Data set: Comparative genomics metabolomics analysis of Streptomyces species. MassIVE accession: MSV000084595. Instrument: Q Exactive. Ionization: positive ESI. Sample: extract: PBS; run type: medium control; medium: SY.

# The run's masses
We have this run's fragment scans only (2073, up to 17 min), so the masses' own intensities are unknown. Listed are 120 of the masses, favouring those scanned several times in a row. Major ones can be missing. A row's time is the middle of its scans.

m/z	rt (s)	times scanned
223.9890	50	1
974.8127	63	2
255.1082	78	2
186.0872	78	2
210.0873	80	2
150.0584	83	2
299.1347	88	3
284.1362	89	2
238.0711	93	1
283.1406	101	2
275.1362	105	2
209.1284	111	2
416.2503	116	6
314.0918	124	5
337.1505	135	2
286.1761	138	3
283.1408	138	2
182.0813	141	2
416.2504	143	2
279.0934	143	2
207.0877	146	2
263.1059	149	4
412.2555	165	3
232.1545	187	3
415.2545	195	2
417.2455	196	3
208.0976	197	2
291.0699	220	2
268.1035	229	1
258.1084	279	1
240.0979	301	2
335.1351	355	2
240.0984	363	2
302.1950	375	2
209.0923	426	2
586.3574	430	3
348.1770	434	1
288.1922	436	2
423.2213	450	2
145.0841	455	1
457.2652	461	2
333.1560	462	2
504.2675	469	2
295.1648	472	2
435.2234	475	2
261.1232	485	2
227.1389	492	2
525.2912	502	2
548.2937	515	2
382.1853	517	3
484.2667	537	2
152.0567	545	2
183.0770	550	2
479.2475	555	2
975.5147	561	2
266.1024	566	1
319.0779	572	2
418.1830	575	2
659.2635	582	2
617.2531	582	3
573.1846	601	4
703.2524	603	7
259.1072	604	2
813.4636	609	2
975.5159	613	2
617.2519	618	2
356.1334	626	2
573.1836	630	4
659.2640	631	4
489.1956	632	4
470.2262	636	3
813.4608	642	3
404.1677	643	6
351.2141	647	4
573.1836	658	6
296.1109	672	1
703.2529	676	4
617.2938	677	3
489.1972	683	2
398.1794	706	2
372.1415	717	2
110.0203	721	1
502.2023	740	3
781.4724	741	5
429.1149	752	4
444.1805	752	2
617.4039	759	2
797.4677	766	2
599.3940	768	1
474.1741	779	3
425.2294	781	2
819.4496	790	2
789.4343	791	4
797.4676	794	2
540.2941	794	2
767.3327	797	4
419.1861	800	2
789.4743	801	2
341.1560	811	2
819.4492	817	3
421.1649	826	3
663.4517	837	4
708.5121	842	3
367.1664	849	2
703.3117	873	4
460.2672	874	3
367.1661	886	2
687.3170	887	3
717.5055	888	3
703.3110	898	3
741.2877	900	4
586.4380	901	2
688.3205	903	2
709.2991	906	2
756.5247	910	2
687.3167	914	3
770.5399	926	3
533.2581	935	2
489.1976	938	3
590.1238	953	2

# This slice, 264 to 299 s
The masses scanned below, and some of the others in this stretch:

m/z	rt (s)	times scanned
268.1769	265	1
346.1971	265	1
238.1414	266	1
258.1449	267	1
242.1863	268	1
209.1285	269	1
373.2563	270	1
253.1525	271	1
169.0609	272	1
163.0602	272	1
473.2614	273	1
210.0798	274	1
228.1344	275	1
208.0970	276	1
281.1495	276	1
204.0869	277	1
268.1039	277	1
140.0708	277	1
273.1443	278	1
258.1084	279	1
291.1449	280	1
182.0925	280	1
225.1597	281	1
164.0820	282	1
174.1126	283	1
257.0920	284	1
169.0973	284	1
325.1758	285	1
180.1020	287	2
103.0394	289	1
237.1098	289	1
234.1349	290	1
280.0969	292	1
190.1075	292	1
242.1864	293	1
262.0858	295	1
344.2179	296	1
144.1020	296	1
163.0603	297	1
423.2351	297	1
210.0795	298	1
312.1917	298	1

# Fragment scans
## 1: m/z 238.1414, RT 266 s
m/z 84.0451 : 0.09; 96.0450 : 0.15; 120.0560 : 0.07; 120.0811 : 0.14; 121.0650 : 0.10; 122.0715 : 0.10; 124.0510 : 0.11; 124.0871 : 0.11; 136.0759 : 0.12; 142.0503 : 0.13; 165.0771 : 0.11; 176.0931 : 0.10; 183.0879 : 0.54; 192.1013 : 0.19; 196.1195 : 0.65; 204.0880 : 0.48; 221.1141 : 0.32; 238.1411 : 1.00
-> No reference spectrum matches. No formula scored well. Fragments with one fitting formula: 84.0451 C4H6NO+.

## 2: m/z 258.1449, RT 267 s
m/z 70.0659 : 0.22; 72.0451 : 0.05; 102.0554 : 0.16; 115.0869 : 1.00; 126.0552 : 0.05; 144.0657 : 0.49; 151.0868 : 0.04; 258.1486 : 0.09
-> The ion is C11H20N3O4+. Likely class: Carboxylic acids and derivatives.
Peak formulas, by exact mass:
- 70.0659 C4H8N+
- 72.0451 C3H6NO+
- 102.0554 C4H8NO2+
- 115.0869 C5H11N2O+
- 126.0552 C6H8NO2+
- 144.0657 C6H10NO3+
- 151.0868 C8H11N2O+

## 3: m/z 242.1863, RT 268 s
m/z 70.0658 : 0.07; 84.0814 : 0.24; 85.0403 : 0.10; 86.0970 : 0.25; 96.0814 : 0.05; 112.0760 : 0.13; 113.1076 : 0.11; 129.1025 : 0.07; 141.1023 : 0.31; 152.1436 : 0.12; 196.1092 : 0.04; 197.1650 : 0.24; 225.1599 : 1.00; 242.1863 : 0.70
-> C12H24N3O2+; most likely C12H23N3O2 as [M+H]+. No structure assigned.
Ranked candidates for C12H23N3O2 [M+H]+:
- 3-(4-aminobutyl)-6-(2-methylpropyl)piperazine-2,5-dione, CC(C)CC1NC(=O)C(CCCCN)NC1=O, p=0.40
- 3-(4-aminobutyl)-6-[(2S)-butan-2-yl]piperazine-2,5-dione, CCC(C)C1NC(=O)C(CCCCN)NC1=O (in silico), p=0.10
- something else, p=0.50
Peak formulas, by exact mass:
- 70.0658 C4H8N+
- 84.0814 C5H10N+
- 85.0403 C3H5N2O+
- 86.0970 C5H12N+
- 96.0814 C6H10N+
- 112.0760 C6H10NO+
- 113.1076 C6H13N2+
- 129.1025 C6H13N2O+
- 141.1023 C7H13N2O+
- 152.1436 C10H18N+ (loss of C2H6N2O2)
- 197.1650 C11H21N2O+ (loss of CH3NO)
- 225.1599 C12H21N2O2+ (loss of NH3)
- 242.1863 C12H24N3O2+ (precursor)

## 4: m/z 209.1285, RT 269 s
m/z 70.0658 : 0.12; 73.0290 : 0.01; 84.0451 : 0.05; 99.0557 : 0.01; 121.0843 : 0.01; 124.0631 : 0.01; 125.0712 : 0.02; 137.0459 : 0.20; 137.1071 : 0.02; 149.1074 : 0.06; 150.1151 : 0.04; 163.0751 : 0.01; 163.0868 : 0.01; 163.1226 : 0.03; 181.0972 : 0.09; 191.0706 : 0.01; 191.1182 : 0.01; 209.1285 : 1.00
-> Tentative composition C11H17N2O2+.
Peak formulas, by exact mass:
- 70.0658 C4H8N+
- 73.0290 C3H5O2+
- 84.0451 C4H6NO+
- 99.0557 C4H7N2O+
- 125.0712 C6H9N2O+ (loss of C5H8O)
- 137.1071 C8H13N2+ (loss of C3H4O2)
- 149.1074 C9H13N2+ (loss of C2H4O2)
- 150.1151 C9H14N2+•
- 163.0751 C10H11O2+ (loss of CH6N2)
- 163.0868 C9H11N2O+ (loss of C2H6O)
- 163.1226 C10H15N2+ (loss of CH2O2)
- 181.0972 C9H13N2O2+ (loss of C2H4)
- 191.1182 C11H15N2O+ (loss of H2O)
- 209.1285 C11H17N2O2+ (precursor)

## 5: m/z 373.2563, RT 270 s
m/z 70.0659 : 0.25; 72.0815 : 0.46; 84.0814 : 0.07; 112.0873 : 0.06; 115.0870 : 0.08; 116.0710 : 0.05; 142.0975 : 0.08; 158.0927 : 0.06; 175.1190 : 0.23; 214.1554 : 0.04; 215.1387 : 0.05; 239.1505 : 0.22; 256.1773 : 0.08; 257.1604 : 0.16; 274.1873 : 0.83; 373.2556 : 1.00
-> Tentatively Val-Arg-Val, CC(C)C(N)C(=O)NC(CCCN=C(N)N)C(=O)NC(C(=O)O)C(C)C or a related isomer (C16H32N6O4, [M+H]+). Likely class: Polypeptides.
Ranked candidates for C16H32N6O4 [M+H]+:
- Val-Arg-Val, CC(C)C(N)C(=O)NC(CCCN=C(N)N)C(=O)NC(C(=O)O)C(C)C, p=0.35
- something else, p=0.65
Peak formulas, by exact mass:
- 70.0659 C4H8N+
- 72.0815 C4H10N+
- 84.0814 C5H10N+
- 112.0873 C5H10N3+
- 115.0870 C5H11N2O+
- 116.0710 C5H10NO2+
- 142.0975 C6H12N3O+
- 158.0927 C6H12N3O2+
- 175.1190 C6H15N4O2+
- 214.1554 C10H20N3O2+
- 215.1387 C10H19N2O3+
- 239.1505 C11H19N4O2+
- 256.1773 C11H22N5O2+
- 257.1604 C11H21N4O3+
- 274.1873 C11H24N5O3+ (loss of C5H9NO)
- 373.2556 C16H33N6O4+ (precursor)

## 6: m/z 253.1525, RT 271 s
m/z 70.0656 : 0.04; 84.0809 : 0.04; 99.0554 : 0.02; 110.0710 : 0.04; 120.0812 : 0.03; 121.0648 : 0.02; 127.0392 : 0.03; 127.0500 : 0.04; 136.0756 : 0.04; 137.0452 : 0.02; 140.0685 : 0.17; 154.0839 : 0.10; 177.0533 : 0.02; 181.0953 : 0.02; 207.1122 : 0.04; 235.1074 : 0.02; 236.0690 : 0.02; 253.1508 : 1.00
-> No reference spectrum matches. No formula scored well. Neutral losses: C2H6O to 207.1122. Fragments with one fitting formula: 136.0756 C8H10NO+, 127.0500 C5H7N2O2+, 99.0554 C4H7N2O+, 84.0809 C5H10N+, 70.0656 C4H8N+.

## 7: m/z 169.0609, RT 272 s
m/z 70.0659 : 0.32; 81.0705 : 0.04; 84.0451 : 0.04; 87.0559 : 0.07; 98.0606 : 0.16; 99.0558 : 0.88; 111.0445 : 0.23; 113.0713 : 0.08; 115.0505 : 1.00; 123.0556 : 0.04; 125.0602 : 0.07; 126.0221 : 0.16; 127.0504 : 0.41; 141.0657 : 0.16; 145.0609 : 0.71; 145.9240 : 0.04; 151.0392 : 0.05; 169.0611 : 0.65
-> The ion is C7H9N2O3+.
Peak formulas, by exact mass:
- 70.0659 C4H8N+ (loss of C3HNO3)
- 81.0705 C6H9+ (loss of CN2O3)
- 84.0451 C4H6NO+ (loss of C3H3NO2)
- 87.0559 C3H7N2O+ (loss of C4H2O2)
- 98.0606 C5H8NO+ (loss of C2HNO2)
- 99.0558 C4H7N2O+ (loss of C3H2O2)
- 111.0445 C6H7O2+ (loss of CH2N2O)
- 113.0713 C5H9N2O+ (loss of C2O2)
- 115.0505 C4H7N2O2+ (loss of C3H2O)
- 123.0556 C6H7N2O+ (loss of CH2O2)
- 127.0504 C5H7N2O2+ (loss of C2H2O)
- 141.0657 C6H9N2O2+ (loss of CO)
- 169.0611 C7H9N2O3+ (precursor)

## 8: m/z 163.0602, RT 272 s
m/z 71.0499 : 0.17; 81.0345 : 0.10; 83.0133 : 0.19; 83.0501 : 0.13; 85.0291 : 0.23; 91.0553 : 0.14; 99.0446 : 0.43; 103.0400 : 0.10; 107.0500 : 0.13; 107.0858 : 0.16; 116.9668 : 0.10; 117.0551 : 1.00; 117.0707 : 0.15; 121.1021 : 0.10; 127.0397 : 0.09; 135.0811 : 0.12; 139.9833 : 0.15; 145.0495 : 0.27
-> The ion is C6H11O5+.
Peak formulas, by exact mass:
- 71.0499 C4H7O+ (loss of C2H4O4)
- 81.0345 C5H5O+
- 83.0133 C4H3O2+
- 83.0501 C5H7O+ (loss of CH4O4)
- 85.0291 C4H5O2+ (loss of C2H6O3)
- 99.0446 C5H7O2+ (loss of CH2O2 + H2O)
- 103.0400 C4H7O3+ (loss of C2H4O2)
- 117.0551 C5H9O3+ (loss of CH2O2)
- 127.0397 C6H7O3+ (loss of 2 H2O)
- 145.0495 C6H9O4+ (loss of H2O)

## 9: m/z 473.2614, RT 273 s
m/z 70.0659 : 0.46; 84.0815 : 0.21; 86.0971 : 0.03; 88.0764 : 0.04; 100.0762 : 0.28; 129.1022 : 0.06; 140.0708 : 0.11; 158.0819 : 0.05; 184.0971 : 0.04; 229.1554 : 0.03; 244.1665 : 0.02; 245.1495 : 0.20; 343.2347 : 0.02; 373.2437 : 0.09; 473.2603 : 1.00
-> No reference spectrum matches. No formula scored well. Fragments with one fitting formula: 158.0819 C7H12NO3+, 140.0708 C7H10NO2+, 129.1022 C6H13N2O+, 100.0762 C5H10NO+, 88.0764 C4H10NO+, 86.0971 C5H12N+, 84.0815 C5H10N+, 70.0659 C4H8N+.

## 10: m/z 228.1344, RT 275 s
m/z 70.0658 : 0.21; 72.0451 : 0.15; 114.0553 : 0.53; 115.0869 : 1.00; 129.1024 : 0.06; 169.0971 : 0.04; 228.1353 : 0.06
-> C10H18N3O3+; most likely C10H17N3O3 as [M+H]+. No structure assigned. Likely class: Carboxylic acids and derivatives.
Ranked candidates for C10H17N3O3 [M+H]+:
- CC(=O)NCCC(=O)NC1CCCNC1=O (in silico), p=0.19
- something else, p=0.81
Peak formulas, by exact mass:
- 70.0658 C4H8N+
- 72.0451 C3H6NO+
- 114.0553 C5H8NO2+
- 115.0869 C5H11N2O+
- 129.1024 C6H13N2O+ (loss of C4H5NO2)
- 169.0971 C8H13N2O2+ (loss of C2H5NO)
- 228.1353 C10H18N3O3+ (precursor)

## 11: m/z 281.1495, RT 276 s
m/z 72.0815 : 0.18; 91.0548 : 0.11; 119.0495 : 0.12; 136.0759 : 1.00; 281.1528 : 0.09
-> Neutral formula C14H20N2O4 ([M+H]+); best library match Tyrosyl-Valine, SMILES C(c1ccc(O)cc1)C(N)C(=O)NC(C(=O)O)C(C)C. A positional isomer or stereoisomer could give the same spectrum. Compound class: Organic acids and derivatives > Carboxylic acids and derivatives.
Peak formulas, by exact mass:
- 72.0815 C4H10N+ valine immonium
- 91.0548 C7H7+ benzyl/tropylium
- 119.0495 C8H7O+
- 136.0759 C8H10NO+ tyrosine immonium
- 281.1528 C14H21N2O4+ (precursor)

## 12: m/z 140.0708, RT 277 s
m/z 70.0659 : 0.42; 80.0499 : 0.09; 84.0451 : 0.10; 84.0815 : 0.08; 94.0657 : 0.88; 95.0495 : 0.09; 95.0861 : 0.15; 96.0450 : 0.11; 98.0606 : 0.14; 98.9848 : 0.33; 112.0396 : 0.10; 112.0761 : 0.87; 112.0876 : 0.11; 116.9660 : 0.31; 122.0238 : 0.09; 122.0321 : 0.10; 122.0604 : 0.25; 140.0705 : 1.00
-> The ion is C7H10NO2+.
Peak formulas, by exact mass:
- 70.0659 C4H8N+ (loss of C3H2O2)
- 80.0499 C5H6N+ (loss of C2H4O2)
- 84.0451 C4H6NO+ (loss of C3H4O)
- 84.0815 C5H10N+ (loss of C2O2)
- 94.0657 C6H8N+ (loss of CH2O2)
- 95.0495 C6H7O+ (loss of CH3NO)
- 96.0450 C5H6NO+ (loss of C2H4O)
- 98.0606 C5H8NO+ (loss of C2H2O)
- 112.0396 C5H6NO2+ (loss of C2H4)
- 112.0761 C6H10NO+ (loss of CO)
- 122.0604 C7H8NO+ (loss of H2O)
- 140.0705 C7H10NO2+ (precursor)

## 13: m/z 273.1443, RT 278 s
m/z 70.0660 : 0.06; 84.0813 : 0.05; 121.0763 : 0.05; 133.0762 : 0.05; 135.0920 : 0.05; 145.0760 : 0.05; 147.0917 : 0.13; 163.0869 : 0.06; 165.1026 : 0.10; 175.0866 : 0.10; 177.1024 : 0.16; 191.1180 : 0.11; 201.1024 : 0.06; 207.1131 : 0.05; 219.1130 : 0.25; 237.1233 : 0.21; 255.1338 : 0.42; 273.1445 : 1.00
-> C12H21N2O5+; most likely C12H20N2O5 as [M+H]+. No structure assigned. Likely class: Diazines.
Ranked candidates for C12H20N2O5 [M+H]+:
- 4-[5-(3,4-dihydroxybutyl)pyrazin-2-yl]butane-1,2,3-triol, OCC(O)CCc1cnc(CC(O)C(O)CO)cn1, p=0.22
- 1-[6-(4-hydroxybutyl)pyrazin-2-yl]butane-1,2,3,4-tetrol, OCCCCc1cncc(C(O)C(O)C(O)CO)n1, p=0.06
- 4-[6-(2,3-dihydroxybutyl)pyrazin-2-yl]butane-1,2,3-triol, CC(O)C(O)Cc1cncc(CC(O)C(O)CO)n1, p=0.04
- 4-[5-(2,3-dihydroxybutyl)pyrazin-2-yl]butane-1,2,3-triol, CC(O)C(O)Cc1cnc(CC(O)C(O)CO)cn1, p=0.03
- something else, p=0.65
Peak formulas, by exact mass:
- 70.0660 C4H8N+
- 84.0813 C5H10N+
- 121.0763 C7H9N2+
- 133.0762 C8H9N2+
- 135.0920 C8H11N2+
- 145.0760 C9H9N2+
- 147.0917 C9H11N2+
- 163.0869 C9H11N2O+
- 165.1026 C9H13N2O+
- 175.0866 C10H11N2O+
- 177.1024 C10H13N2O+
- 191.1180 C11H15N2O+
- 201.1024 C12H13N2O+
- 207.1131 C11H15N2O2+
- 219.1130 C12H15N2O2+ (loss of 3 H2O)
- 237.1233 C12H17N2O3+ (loss of 2 H2O)
- 255.1338 C12H19N2O4+ (loss of H2O)
- 273.1445 C12H21N2O5+ (precursor)

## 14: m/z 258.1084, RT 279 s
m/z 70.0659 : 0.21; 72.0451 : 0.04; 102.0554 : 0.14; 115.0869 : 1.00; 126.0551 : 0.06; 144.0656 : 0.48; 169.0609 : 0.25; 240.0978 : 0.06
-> The ion is C10H16N3O5+. Likely class: Carboxylic acids and derivatives.
Peak formulas, by exact mass:
- 70.0659 C4H8N+
- 72.0451 C3H6NO+
- 102.0554 C4H8NO2+
- 115.0869 C5H11N2O+
- 126.0551 C6H8NO2+
- 144.0656 C6H10NO3+
- 169.0609 C7H9N2O3+ (loss of C3H7NO2)
- 240.0978 C10H14N3O4+ (loss of H2O)

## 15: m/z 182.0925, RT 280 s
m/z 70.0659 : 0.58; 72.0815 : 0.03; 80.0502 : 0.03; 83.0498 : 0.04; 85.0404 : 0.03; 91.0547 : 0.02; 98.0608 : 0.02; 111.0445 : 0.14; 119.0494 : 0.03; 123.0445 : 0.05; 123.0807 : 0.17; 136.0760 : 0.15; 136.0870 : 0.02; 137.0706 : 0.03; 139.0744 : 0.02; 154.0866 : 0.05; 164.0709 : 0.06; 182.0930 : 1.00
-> C8H12N3O2+; most likely C8H11N3O2 as [M+H]+. No structure assigned.
Peak formulas, by exact mass:
- 70.0659 C4H8N+
- 72.0815 C4H10N+
- 80.0502 C5H6N+
- 83.0498 C5H7O+ (loss of C3H5N3O)
- 85.0404 C3H5N2O+ (loss of C5H7NO)
- 91.0547 C7H7+ (loss of CH5N3O2)
- 98.0608 C5H8NO+ (loss of C3H4N2O)
- 111.0445 C6H7O2+ (loss of C2H5N3)
- 123.0445 C7H7O2+ (loss of CH5N3)
- 136.0870 C7H10N3+ (loss of CH2O2)
- 137.0706 C7H9N2O+ (loss of CH3NO)
- 182.0930 C8H12N3O2+ (precursor)

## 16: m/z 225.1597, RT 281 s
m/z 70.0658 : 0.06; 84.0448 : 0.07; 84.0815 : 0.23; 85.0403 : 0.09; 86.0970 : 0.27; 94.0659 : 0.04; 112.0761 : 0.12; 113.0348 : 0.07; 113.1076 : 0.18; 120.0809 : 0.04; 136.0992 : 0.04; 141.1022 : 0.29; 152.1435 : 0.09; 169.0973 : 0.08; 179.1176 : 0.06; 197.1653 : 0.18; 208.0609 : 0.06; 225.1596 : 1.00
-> C12H21N2O2+; most likely C12H20N2O2 as [M+H]+. No structure assigned.
Peak formulas, by exact mass:
- 70.0658 C4H8N+
- 84.0448 C4H6NO+
- 84.0815 C5H10N+
- 85.0403 C3H5N2O+
- 86.0970 C5H12N+
- 94.0659 C6H8N+
- 112.0761 C6H10NO+
- 113.0348 C4H5N2O2+
- 113.1076 C6H13N2+
- 120.0809 C8H10N+
- 136.0992 C8H12N2+•
- 141.1022 C7H13N2O+ (loss of C5H8O)
- 152.1435 C10H18N+ (loss of C2H3NO2)
- 169.0973 C8H13N2O2+ (loss of C4H8)
- 179.1176 C10H15N2O+ (loss of C2H6O)
- 197.1653 C11H21N2O+ (loss of CO)
- 225.1596 C12H21N2O2+ (precursor)

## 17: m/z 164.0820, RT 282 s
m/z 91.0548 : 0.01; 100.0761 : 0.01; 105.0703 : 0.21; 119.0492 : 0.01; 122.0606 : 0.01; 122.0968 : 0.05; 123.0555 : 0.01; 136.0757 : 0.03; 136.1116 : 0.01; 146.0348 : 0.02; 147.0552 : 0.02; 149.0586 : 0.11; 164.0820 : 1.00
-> Tentative composition C8H10N3O+.

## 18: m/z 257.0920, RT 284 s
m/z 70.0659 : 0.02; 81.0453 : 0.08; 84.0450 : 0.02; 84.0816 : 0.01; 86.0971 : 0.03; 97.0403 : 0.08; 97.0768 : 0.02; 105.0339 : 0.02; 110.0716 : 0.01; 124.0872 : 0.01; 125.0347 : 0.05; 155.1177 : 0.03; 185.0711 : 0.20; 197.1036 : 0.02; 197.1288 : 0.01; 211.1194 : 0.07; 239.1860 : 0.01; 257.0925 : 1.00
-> C14H13N2O3+; most likely C14H12N2O3 as [M+H]+. No structure assigned.
Peak formulas, by exact mass:
- 70.0659 C4H8N+
- 81.0453 C4H5N2+
- 84.0450 C4H6NO+
- 97.0403 C4H5N2O+
- 105.0339 C7H5O+
- 125.0347 C5H5N2O2+
- 185.0711 C11H9N2O+ (loss of C3H4O2)
- 257.0925 C14H13N2O3+ (precursor)

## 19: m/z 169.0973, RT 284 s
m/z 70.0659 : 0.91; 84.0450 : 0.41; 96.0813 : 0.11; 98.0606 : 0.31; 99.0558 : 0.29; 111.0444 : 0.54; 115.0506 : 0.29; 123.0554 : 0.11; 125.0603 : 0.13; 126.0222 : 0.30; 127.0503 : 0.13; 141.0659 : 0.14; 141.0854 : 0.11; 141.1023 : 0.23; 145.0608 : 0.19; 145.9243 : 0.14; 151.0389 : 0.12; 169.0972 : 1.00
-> The ion is C8H13N2O2+.
Peak formulas, by exact mass:
- 70.0659 C4H8N+ (loss of C4H5NO2)
- 84.0450 C4H6NO+ (loss of C4H7NO)
- 96.0813 C6H10N+ (loss of C2H3NO2)
- 98.0606 C5H8NO+ (loss of C3H5NO)
- 99.0558 C4H7N2O+ (loss of C4H6O)
- 111.0444 C6H7O2+ (loss of C2H6N2)
- 115.0506 C4H7N2O2+ (loss of C4H6)
- 123.0554 C6H7N2O+ (loss of C2H6O)
- 125.0603 C7H9O2+ (loss of CH4N2)
- 127.0503 C5H7N2O2+ (loss of C3H6)
- 141.0659 C6H9N2O2+ (loss of C2H4)
- 141.1023 C7H13N2O+ (loss of CO)
- 169.0972 C8H13N2O2+ (precursor)

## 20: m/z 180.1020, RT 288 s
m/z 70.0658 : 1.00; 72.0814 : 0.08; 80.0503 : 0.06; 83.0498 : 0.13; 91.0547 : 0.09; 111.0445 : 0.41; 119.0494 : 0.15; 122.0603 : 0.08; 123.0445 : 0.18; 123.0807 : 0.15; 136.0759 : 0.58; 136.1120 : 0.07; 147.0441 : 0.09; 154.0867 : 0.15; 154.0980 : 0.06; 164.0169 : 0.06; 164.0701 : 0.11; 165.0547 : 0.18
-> The ion is C10H14NO2+.
Peak formulas, by exact mass:
- 70.0658 C4H8N+
- 72.0814 C4H10N+
- 80.0503 C5H6N+
- 83.0498 C5H7O+ (loss of C5H7NO)
- 91.0547 C7H7+ (loss of C3H7NO2)
- 111.0445 C6H7O2+ (loss of C4H7N)
- 119.0494 C8H7O+ (loss of C2H7NO)
- 122.0603 C7H8NO+ (loss of C3H6O)
- 123.0445 C7H7O2+ (loss of C3H7N)
- 123.0807 C8H11O+ (loss of C2H3NO)
- 136.0759 C8H10NO+ (loss of C2H4O)
- 136.1120 C9H14N+ (loss of CO2)
- 154.0867 C8H12NO2+ (loss of C2H2)
- 164.0701 C9H10NO2+ (loss of CH4)

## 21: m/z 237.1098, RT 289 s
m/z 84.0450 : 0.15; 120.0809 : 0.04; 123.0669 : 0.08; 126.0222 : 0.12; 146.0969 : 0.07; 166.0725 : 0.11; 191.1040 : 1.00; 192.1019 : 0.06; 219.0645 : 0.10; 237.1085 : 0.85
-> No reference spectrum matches. Candidate ion formulas, none certain: C9H13N6O2+ 0.31. Neutral losses: CH2O2 to 191.1040. Fragments with one fitting formula: 166.0725 C6H8N5O+, 146.0969 C10H12N+, 123.0669 C5H7N4+, 84.0450 C4H6NO+.

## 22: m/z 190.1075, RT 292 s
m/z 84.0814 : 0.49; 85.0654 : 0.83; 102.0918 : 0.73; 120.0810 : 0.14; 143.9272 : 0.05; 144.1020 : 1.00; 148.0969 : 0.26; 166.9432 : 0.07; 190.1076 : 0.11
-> The ion is C8H16NO4+.
Peak formulas, by exact mass:
- 84.0814 C5H10N+
- 85.0654 C5H9O+
- 102.0918 C5H12NO+ (loss of C3H4O3)
- 144.1020 C7H14NO2+ (loss of CH2O2)
- 148.0969 C6H14NO3+ (loss of C2H2O)
- 190.1076 C8H16NO4+ (precursor)

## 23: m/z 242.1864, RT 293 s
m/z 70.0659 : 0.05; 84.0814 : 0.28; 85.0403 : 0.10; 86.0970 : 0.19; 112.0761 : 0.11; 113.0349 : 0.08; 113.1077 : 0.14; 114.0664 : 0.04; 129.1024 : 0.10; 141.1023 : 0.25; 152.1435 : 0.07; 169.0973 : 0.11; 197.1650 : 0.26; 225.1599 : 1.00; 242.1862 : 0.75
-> C12H24N3O2+; most likely C12H23N3O2 as [M+H]+. No structure assigned.
Ranked candidates for C12H23N3O2 [M+H]+:
- 3-(4-aminobutyl)-6-(2-methylpropyl)piperazine-2,5-dione, CC(C)CC1NC(=O)C(CCCCN)NC1=O, p=0.40
- 3-(4-aminobutyl)-6-[(2S)-butan-2-yl]piperazine-2,5-dione, CCC(C)C1NC(=O)C(CCCCN)NC1=O (in silico), p=0.10
- something else, p=0.50
Peak formulas, by exact mass:
- 70.0659 C4H8N+
- 84.0814 C5H10N+
- 85.0403 C3H5N2O+
- 86.0970 C5H12N+
- 112.0761 C6H10NO+
- 113.0349 C4H5N2O2+
- 113.1077 C6H13N2+
- 114.0664 C4H8N3O+
- 129.1024 C6H13N2O+
- 141.1023 C7H13N2O+
- 152.1435 C10H18N+ (loss of C2H6N2O2)
- 169.0973 C8H13N2O2+ (loss of C4H11N)
- 197.1650 C11H21N2O+ (loss of CH3NO)
- 225.1599 C12H21N2O2+ (loss of NH3)
- 242.1862 C12H24N3O2+ (precursor)

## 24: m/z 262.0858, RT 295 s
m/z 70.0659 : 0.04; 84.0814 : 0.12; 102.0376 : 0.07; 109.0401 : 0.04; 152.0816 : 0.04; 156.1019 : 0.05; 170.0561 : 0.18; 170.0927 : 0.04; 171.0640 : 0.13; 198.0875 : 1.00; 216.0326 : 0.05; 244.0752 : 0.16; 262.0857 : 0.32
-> Tentative composition C9H16N3O4S+.
Peak formulas, by exact mass:
- 70.0659 C4H8N+
- 84.0814 C5H10N+
- 102.0376 C4H8NS+
- 109.0401 C5H5N2O+
- 152.0816 C7H10N3O+
- 156.1019 C8H14NO2+
- 170.0561 C6H8N3O3+ (loss of C3H8OS)
- 170.0927 C7H12N3O2+ (loss of C2H4O2S)
- 171.0640 C6H9N3O3+•
- 198.0875 C8H12N3O3+ (loss of CH4OS)
- 216.0326 C8H10NO4S+ (loss of CH6N2)
- 244.0752 C9H14N3O3S+ (loss of H2O)
- 262.0857 C9H16N3O4S+ (precursor)

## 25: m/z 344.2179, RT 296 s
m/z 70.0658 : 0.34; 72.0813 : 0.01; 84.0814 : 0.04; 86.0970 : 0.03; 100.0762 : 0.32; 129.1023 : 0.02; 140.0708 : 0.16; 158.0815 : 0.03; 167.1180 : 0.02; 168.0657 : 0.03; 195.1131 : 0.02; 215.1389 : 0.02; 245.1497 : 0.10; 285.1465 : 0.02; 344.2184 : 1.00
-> Tentative composition C16H30N3O5+.
Peak formulas, by exact mass:
- 70.0658 C4H8N+
- 72.0813 C4H10N+
- 84.0814 C5H10N+
- 86.0970 C5H12N+
- 100.0762 C5H10NO+
- 129.1023 C6H13N2O+
- 140.0708 C7H10NO2+
- 158.0815 C7H12NO3+
- 167.1180 C9H15N2O+
- 168.0657 C8H10NO3+
- 195.1131 C10H15N2O2+
- 215.1389 C10H19N2O3+
- 245.1497 C11H21N2O4+ (loss of C5H9NO)
- 344.2184 C16H30N3O5+ (precursor)

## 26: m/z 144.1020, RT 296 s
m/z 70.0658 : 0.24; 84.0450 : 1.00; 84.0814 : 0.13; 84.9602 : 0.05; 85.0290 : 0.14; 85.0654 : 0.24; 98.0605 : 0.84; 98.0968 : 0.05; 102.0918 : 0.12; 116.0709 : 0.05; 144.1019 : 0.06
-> The ion is C7H14NO2+.
Peak formulas, by exact mass:
- 70.0658 C4H8N+ (loss of C3H6O2)
- 84.0450 C4H6NO+ (loss of C3H8O)
- 84.0814 C5H10N+ (loss of C2H4O2)
- 85.0290 C4H5O2+ (loss of C3H9N)
- 85.0654 C5H9O+ (loss of C2H5NO)
- 98.0605 C5H8NO+ (loss of C2H6O)
- 98.0968 C6H12N+ (loss of CH2O2)
- 102.0918 C5H12NO+ (loss of C2H2O)
- 116.0709 C5H10NO2+ (loss of C2H4)
- 144.1019 C7H14NO2+ (precursor)

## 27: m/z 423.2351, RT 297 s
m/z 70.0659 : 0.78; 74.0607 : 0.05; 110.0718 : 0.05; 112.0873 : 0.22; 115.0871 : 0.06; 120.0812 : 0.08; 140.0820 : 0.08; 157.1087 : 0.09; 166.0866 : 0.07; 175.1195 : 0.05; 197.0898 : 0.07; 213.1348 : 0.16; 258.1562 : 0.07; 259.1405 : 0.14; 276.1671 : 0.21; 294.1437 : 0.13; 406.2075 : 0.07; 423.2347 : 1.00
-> Tentatively N-(N-Arginyl-allothreonyl)-phenylalanine, CC(O)C(NC(=O)C(N)CCCNC(=N)N)C(=O)NC(Cc1ccccc1)C(=O)O or a related isomer (C19H30N6O5, [M+H]+). Likely class: Polypeptides.
Ranked candidates for C19H30N6O5 [M+H]+:
- N-(N-Arginyl-allothreonyl)-phenylalanine, CC(O)C(NC(=O)C(N)CCCNC(=N)N)C(=O)NC(Cc1ccccc1)C(=O)O, p=0.26
- something else, p=0.74
Peak formulas, by exact mass:
- 70.0659 C4H8N+
- 74.0607 C3H8NO+
- 110.0718 C5H8N3+
- 112.0873 C5H10N3+
- 115.0871 C5H11N2O+
- 120.0812 C8H10N+
- 140.0820 C6H10N3O+
- 157.1087 C6H13N4O+
- 166.0866 C9H12NO2+
- 175.1195 C6H15N4O2+
- 213.1348 C9H17N4O2+
- 258.1562 C10H20N5O3+
- 259.1405 C10H19N4O4+
- 276.1671 C10H22N5O4+
- 294.1437 C12H18N6O3+•
- 423.2347 C19H31N6O5+ (precursor)

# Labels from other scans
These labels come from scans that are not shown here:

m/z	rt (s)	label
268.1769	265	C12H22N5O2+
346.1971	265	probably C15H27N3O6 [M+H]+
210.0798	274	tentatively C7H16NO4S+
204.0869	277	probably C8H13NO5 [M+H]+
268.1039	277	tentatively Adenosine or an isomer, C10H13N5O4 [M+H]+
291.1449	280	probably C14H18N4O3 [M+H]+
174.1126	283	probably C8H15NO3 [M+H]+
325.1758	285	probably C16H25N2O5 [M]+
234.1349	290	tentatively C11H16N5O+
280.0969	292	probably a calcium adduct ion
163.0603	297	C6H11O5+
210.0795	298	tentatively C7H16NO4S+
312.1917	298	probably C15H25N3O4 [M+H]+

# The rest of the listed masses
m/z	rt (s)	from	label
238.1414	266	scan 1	unknown
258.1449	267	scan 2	C11H20N3O4+
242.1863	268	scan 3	probably C12H23N3O2 [M+H]+
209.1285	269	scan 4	tentatively C11H17N2O2+
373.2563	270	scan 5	tentatively Val-Arg-Val or an isomer, C16H32N6O4 [M+H]+
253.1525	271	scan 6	unknown
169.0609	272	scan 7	C7H9N2O3+
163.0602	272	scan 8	C6H11O5+
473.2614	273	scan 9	unknown
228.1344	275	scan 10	probably C10H17N3O3 [M+H]+
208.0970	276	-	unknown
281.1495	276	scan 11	putatively Tyrosyl-Valine, C14H20N2O4 [M+H]+
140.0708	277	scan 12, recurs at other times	C7H10NO2+ (perhaps background, or a peak's tail)
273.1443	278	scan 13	probably C12H20N2O5 [M+H]+
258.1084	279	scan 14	C10H16N3O5+
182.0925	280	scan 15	probably C8H11N3O2 [M+H]+
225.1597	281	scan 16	probably C12H20N2O2 [M+H]+
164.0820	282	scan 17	tentatively C8H10N3O+
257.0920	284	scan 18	probably C14H12N2O3 [M+H]+
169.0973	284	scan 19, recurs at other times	C8H13N2O2+ (perhaps background, or a peak's tail)
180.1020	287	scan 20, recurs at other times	C10H14NO2+ (perhaps background, or a peak's tail)
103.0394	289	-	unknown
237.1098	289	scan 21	unknown
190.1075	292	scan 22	C8H16NO4+
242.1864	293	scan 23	probably C12H23N3O2 [M+H]+
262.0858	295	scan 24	tentatively C9H16N3O4S+
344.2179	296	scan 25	tentatively C16H30N3O5+
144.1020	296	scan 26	C7H14NO2+
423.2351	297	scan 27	tentatively N-(N-Arginyl-allothreonyl)-phenylalanine or an isomer, C19H30N6O5 [M+H]+